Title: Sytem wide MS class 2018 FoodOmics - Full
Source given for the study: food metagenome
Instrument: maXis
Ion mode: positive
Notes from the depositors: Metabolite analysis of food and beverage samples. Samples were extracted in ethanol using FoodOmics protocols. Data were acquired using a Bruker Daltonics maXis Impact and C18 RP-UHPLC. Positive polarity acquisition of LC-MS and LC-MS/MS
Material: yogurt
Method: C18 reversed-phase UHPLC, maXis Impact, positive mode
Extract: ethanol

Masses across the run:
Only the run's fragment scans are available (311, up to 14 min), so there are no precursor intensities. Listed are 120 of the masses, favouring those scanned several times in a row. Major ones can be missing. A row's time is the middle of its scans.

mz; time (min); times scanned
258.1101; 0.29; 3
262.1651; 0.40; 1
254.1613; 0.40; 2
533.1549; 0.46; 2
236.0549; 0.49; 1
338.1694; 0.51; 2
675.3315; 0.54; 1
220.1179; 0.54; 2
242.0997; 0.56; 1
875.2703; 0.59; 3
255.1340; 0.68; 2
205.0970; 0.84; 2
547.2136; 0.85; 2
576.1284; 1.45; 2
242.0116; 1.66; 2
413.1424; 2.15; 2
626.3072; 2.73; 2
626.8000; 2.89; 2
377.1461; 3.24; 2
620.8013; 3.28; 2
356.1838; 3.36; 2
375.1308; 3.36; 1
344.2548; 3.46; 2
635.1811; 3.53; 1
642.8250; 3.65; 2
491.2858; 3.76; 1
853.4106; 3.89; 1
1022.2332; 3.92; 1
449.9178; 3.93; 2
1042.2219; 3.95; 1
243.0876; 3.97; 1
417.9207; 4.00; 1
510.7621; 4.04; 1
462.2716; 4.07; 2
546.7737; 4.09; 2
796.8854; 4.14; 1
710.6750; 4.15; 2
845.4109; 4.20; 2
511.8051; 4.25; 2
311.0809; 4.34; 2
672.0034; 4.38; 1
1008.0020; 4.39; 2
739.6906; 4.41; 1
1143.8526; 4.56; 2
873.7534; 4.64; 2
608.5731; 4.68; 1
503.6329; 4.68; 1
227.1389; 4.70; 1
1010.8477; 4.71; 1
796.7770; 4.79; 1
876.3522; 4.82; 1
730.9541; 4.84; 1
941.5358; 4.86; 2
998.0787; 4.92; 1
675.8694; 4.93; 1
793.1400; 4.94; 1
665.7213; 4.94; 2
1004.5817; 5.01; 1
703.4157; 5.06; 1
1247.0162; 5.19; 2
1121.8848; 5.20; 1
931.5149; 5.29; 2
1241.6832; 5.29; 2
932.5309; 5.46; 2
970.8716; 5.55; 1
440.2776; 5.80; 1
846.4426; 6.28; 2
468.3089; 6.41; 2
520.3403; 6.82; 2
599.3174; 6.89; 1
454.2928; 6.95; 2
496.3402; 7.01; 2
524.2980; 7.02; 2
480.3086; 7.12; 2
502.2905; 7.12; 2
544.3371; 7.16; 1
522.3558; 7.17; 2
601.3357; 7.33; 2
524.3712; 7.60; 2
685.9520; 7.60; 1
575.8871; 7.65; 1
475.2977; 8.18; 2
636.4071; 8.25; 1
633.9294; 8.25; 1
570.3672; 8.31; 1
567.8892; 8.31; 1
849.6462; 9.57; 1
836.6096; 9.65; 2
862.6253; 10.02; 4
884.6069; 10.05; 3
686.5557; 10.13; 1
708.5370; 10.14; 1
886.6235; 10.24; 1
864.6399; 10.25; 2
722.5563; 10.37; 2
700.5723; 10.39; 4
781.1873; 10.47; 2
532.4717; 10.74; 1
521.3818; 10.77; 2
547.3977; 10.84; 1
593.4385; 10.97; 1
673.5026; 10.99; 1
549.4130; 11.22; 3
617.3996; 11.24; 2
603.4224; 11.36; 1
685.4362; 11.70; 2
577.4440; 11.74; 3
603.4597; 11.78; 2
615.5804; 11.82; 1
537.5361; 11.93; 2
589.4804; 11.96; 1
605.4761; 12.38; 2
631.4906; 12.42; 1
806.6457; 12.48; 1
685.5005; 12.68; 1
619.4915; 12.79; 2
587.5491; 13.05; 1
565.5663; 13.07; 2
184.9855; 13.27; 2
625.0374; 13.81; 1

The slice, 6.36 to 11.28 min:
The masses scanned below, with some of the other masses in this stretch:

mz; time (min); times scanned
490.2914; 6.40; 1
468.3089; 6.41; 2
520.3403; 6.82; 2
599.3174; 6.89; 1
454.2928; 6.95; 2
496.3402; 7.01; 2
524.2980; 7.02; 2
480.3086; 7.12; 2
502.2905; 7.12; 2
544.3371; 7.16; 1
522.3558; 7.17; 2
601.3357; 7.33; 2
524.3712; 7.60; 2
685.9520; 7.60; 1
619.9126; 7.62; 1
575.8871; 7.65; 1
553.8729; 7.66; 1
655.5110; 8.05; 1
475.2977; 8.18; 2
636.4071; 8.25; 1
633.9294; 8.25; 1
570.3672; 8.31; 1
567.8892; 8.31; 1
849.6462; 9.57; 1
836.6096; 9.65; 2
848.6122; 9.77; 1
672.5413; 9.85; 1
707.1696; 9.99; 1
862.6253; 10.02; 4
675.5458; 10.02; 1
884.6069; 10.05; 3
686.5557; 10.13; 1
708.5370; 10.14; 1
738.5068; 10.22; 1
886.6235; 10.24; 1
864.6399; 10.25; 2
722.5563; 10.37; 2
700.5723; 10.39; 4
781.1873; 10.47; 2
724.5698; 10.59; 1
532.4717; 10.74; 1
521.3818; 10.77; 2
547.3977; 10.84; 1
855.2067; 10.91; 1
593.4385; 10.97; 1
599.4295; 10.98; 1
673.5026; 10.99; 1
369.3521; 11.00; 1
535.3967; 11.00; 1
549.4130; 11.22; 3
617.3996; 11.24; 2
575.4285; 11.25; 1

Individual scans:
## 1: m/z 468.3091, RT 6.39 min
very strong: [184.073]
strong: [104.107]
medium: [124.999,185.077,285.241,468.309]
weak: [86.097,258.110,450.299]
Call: [M+H]+ of LPC 14:0, C22H46NO7P (rule-based lipid annotation).
Peaks: 86.097 C5H12N+ | 104.107 C5H14NO+ | 124.999 C2H6O4P+ | 184.073 C5H15NO4P+ | 450.299 C22H45NO6P+ | 468.309 precursor

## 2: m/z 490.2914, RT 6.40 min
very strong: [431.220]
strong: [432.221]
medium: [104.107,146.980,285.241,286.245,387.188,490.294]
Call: Elutes with scan 1, and together they fit one molecule, C22H46NO7P, as [M+H]+ there and [M+Na]+ here. The ion is then C22H46NNaO7P+.

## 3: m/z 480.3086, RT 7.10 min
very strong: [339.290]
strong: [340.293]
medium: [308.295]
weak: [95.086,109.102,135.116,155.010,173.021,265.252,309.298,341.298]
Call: LPE 18:1, C23H46NO7P, [M+H]+; lysophosphatidylethanolamine by its class-specific fragments.
Peaks: 265.252 C18H33O+ | 308.295 C20H38NO+ | 339.290 C21H39O3+

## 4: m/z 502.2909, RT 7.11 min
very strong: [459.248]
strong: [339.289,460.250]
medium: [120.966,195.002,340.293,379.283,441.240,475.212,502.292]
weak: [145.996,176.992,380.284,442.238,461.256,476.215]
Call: Elutes with scan 3, and the two masses fit one molecule, C23H46NO7P, as [M+H]+ there and [M+Na]+ here. LPE 18:1, C23H46NO7P, [M+Na]+ (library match).
Peaks: 176.992 C3H7NaO5P+ | 195.002 C3H9NaO6P+ | 339.289 C21H39O3+ | 379.283 C21H40NaO4+ | 459.248 C21H41NaO7P+ | 502.292 precursor

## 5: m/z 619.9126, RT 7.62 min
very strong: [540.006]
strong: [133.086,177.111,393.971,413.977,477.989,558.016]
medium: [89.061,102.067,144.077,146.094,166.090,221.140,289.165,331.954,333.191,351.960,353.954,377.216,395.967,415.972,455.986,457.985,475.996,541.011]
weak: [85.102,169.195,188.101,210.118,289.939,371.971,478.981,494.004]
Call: By mass alone: 144.077 C5H10N3O2+, 133.086 C6H13O3+. Formula: undetermined. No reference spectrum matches.

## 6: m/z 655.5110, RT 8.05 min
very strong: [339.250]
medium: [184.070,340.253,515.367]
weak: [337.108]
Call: Best ion formula, uncertain: C36H72NaO8+. (p = 0.86).
Peaks: 339.250 C18H36NaO4+

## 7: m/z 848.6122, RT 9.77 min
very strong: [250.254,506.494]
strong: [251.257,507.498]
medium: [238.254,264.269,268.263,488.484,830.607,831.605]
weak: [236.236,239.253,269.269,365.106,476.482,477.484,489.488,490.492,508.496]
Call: Likely formula C45H85NO13 ([M+H]+, ion C45H86NO13+). (p = 0.99). Likely class: Sphingolipids.
Peaks: 250.254 C17H32N+ | 264.269 C18H34N+ | 268.263 C17H34NO+ | 488.484 C33H62NO+ | 506.494 C33H64NO2+

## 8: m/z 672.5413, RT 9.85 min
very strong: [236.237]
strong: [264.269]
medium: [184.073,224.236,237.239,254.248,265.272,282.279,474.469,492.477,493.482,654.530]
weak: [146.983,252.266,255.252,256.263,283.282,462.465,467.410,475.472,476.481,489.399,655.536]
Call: Fragments are those of a hexosylceramide. Mass fits HexCer 32:1;O2, C38H73NO8, as [M+H]+.
Peaks: 236.237 C16H30N+ | 254.248 C16H32NO+ | 264.269 C18H34N+ | 282.279 C18H36NO+ | 492.477 C32H62NO2+ | 654.530 C38H72NO7+

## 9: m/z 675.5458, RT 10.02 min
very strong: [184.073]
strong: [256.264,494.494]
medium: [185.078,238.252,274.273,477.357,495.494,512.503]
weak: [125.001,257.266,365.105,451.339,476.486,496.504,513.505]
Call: SM 32:1;O2, C37H75N2O6P, [M+H]+; sphingomyelin by its class-specific fragments.
Peaks: 125.001 C2H6O4P+ | 184.073 C5H15NO4P+ | 238.252 C16H32N+ | 256.264 C16H34NO+ | 494.494 C32H64NO2+ | 495.494 C36H63+ | 512.503 C32H66NO3+

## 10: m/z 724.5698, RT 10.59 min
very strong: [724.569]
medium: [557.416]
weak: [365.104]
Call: Ion formula C40H79NNaO8+; adduct and structure open. This ion alone may not settle the call.

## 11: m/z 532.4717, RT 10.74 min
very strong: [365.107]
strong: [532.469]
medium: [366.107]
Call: Ion formula C32H63NNaO3+; adduct and structure open. This ion alone may not settle the call. Much of the strong signal is not assigned to this ion.

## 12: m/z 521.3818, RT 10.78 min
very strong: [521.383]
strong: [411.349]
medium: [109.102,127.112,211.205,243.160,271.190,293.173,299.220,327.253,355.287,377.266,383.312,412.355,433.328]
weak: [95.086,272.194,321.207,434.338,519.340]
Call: Ion formula C29H54NaO6+; adduct and structure open. (p = 0.99). Likely class: Glycerolipids.
Peaks: 95.086 C7H11+ | 127.112 C8H15O+ | 211.205 C14H27O+ | 243.160 C13H23O4+ | 271.190 C15H27O4+ | 293.173 C15H26NaO4+ | 299.220 C15H32NaO4+ | 327.253 C19H35O4+ | 377.266 C21H38NaO4+ | 383.312 C21H44NaO4+ | 433.328 C25H46NaO4+ | 521.383 precursor

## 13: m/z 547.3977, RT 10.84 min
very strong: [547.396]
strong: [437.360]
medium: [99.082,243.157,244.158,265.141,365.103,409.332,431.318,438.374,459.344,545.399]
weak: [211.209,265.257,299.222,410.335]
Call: Best ion formula, uncertain: C31H56NaO6+.
Peaks: 243.157 C11H24NaO4+ | 265.141 C13H22NaO4+ | 299.222 C17H31O4+ | 409.332 C25H45O4+ | 437.360 C25H50NaO4+ | 459.344 C27H48NaO4+ | 547.396 precursor

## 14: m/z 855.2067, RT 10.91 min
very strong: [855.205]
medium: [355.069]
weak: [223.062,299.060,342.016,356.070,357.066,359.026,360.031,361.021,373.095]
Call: Likely siloxane background ion. (p = 0.95)

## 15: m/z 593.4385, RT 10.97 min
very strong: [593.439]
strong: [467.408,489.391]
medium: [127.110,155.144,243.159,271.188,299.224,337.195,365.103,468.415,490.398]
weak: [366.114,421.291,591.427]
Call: Best ion formula, uncertain: C33H62NaO7+.
Peaks: 243.159 C13H23O4+ | 271.188 C13H28NaO4+ | 421.291 C23H42NaO5+ | 489.391 C29H54NaO4+ | 593.439 precursor

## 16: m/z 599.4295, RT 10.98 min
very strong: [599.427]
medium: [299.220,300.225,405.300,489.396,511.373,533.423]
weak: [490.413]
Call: Ion formula C35H60NaO6+; adduct and structure open.

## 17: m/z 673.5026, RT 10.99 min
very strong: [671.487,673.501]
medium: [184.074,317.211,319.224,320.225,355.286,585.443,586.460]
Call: Best ion formula, uncertain: C39H70NaO7+. A better scan would help confirm this.

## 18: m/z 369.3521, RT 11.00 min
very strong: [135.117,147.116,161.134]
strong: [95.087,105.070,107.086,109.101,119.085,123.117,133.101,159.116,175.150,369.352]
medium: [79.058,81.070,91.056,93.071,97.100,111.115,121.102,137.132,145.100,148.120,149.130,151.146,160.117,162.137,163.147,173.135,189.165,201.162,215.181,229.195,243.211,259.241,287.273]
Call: Tentatively Cholesterol, CC(C)CCCC(C)C1CCC2C3CC=C4CC(O)CCC4(C)C3CCC12C (C27H46O, [M+H-H2O]+). (p = 0.58).
Peaks: 81.070 C6H9+ | 93.071 C7H9+ | 97.100 C7H13+ | 105.070 C8H9+ | 107.086 C8H11+ | 109.101 C8H13+ | 119.085 C9H11+ | 123.117 C9H15+ | 133.101 C10H13+ | 135.117 C10H15+ | 137.132 C10H17+ | 147.116 C11H15+ | 159.116 C12H15+ | 189.165 C14H21+ | 229.195 C17H25+ | 243.211 C18H27+ | 259.241 C19H31+ | 287.273 C21H35+ | 369.352 precursor
Chance of each structure for C27H46O [M+H-H2O]+: 0.58 Cholesterol, CC(C)CCCC(C)C1CCC2C3CC=C4CC(O)CCC4(C)C3CCC12C | 0.42 none of these

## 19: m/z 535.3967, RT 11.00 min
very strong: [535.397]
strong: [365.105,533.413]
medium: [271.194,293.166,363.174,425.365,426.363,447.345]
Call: Ion formula C30H56NaO6+; adduct and structure open. A better scan would help confirm this.

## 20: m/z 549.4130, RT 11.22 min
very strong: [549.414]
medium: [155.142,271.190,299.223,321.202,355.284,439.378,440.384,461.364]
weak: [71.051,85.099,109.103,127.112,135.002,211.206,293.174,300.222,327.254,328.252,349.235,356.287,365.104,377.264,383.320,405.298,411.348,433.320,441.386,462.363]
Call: Best ion formula, uncertain: C31H58NaO6+.
Peaks: 127.112 C8H15O+ | 211.206 C14H27O+ | 271.190 C15H27O4+ | 293.174 C17H25O4+ | 321.202 C17H30NaO4+ | 327.254 C19H35O4+ | 349.235 C19H34NaO4+ | 355.284 C21H39O4+ | 405.298 C23H42NaO4+ | 411.348 C25H47O4+ | 439.378 C27H51O4+ | 461.364 C29H49O4+ | 549.414 precursor

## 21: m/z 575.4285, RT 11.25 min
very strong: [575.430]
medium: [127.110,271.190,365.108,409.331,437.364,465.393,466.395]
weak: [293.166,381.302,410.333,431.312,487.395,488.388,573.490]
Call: Likely formula C33H60O6 ([M+Na]+, ion C33H60NaO6+). A better scan would help confirm this. (p = 0.92).
Peaks: 271.190 C15H27O4+ | 409.331 C25H45O4+ | 431.312 C25H44NaO4+ | 437.364 C27H49O4+ | 575.430 precursor

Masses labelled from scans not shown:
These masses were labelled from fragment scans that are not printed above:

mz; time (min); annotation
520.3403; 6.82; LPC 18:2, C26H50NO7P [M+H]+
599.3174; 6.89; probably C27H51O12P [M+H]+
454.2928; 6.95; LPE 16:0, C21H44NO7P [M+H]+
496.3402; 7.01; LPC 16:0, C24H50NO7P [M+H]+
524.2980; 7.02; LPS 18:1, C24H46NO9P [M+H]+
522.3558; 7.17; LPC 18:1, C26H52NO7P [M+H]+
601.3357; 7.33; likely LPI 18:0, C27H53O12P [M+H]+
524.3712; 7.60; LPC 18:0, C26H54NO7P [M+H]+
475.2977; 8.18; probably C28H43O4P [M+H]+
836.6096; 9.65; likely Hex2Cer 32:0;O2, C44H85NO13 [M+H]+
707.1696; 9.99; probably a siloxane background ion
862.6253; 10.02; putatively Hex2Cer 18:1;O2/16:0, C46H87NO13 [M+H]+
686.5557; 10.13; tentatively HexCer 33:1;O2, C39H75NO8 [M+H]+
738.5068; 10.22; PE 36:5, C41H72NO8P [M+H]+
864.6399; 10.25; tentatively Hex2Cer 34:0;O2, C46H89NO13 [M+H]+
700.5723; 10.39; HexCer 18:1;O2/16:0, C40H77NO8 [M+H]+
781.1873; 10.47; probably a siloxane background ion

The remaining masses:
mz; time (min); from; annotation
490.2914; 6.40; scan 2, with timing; probably [M+Na]+ of the molecule that gives 468.3089 (LPC 14:0)
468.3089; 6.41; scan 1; LPC 14:0, C22H46NO7P [M+H]+
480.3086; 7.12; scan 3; LPE 18:1, C23H46NO7P [M+H]+
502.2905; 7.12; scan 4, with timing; probably [M+Na]+ of the molecule that gives 480.3086 (LPE 18:1)
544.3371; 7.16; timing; probably [M+Na]+ of the molecule that gives 522.3558 (LPC 18:1)
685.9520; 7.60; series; likely an ethoxylated polymer, one of a series with steps of C2H4O
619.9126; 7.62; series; likely an ethoxylated polymer, one of a series with steps of C2H4O
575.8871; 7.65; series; likely an ethoxylated polymer, one of a series with steps of C2H4O
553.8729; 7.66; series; likely an ethoxylated polymer, one of a series with steps of C2H4O
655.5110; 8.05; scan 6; tentatively C36H72NaO8+
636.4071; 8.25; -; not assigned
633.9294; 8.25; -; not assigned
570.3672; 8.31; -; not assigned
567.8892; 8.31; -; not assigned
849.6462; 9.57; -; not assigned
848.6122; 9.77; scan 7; probably C45H85NO13 [M+H]+
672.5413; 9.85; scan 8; HexCer 32:1;O2, C38H73NO8 [M+H]+
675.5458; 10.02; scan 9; SM 32:1;O2, C37H75N2O6P [M+H]+
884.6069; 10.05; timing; probably [M+Na]+ of the molecule that gives 862.6253 (putatively Hex2Cer 18:1;O2/16:0)
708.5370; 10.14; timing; probably [M+Na]+ of the molecule that gives 686.5557 (tentatively HexCer 33:1;O2)
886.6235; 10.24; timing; probably [M+Na]+ of the molecule that gives 864.6399 (tentatively Hex2Cer 34:0;O2)
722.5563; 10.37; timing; probably [M+Na]+ of the molecule that gives 700.5723 (HexCer 18:1;O2/16:0)
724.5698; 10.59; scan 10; probably C40H79NNaO8+
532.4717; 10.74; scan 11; probably C32H63NNaO3+ (the spectrum may be mixed)
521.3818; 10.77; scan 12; C29H54NaO6+
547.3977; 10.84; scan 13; tentatively C31H56NaO6+
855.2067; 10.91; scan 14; probably a siloxane background ion
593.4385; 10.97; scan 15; tentatively C33H62NaO7+
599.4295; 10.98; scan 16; probably C35H60NaO6+
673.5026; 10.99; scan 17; tentatively C39H70NaO7+
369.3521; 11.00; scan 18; tentatively Cholesterol, C27H46O [M+H-H2O]+
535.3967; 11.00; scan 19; probably C30H56NaO6+
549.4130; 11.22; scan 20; tentatively C31H58NaO6+
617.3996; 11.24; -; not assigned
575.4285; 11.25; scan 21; probably C33H60O6 [M+Na]+

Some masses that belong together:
- At 6.41 min, 2 masses probably come from one molecule, LPC 14:0 (C22H46NO7P): 468.3089 [M+H]+ and 490.2914 [M+Na]+.
- At 7.12 min, 2 masses probably come from one molecule, LPE 18:1 (C23H46NO7P): 480.3086 [M+H]+ and 502.2905 [M+Na]+.
- At 7.17 min, 2 masses probably come from one molecule, LPC 18:1 (C26H52NO7P): 522.3558 [M+H]+ and 544.3371 [M+Na]+.
- At 10.02 min, 2 masses probably come from one molecule, putatively Hex2Cer 18:1;O2/16:0 (C46H87NO13): 862.6253 [M+H]+ and 884.6069 [M+Na]+.
- At 10.13 min, 2 masses probably come from one molecule, tentatively HexCer 33:1;O2 (C39H75NO8): 686.5557 [M+H]+ and 708.5370 [M+Na]+.
- At 10.25 min, 2 masses probably come from one molecule, tentatively Hex2Cer 34:0;O2 (C46H89NO13): 864.6399 [M+H]+ and 886.6235 [M+Na]+.
- At 10.39 min, 2 masses probably come from one molecule, HexCer 18:1;O2/16:0 (C40H77NO8): 700.5723 [M+H]+ and 722.5563 [M+Na]+.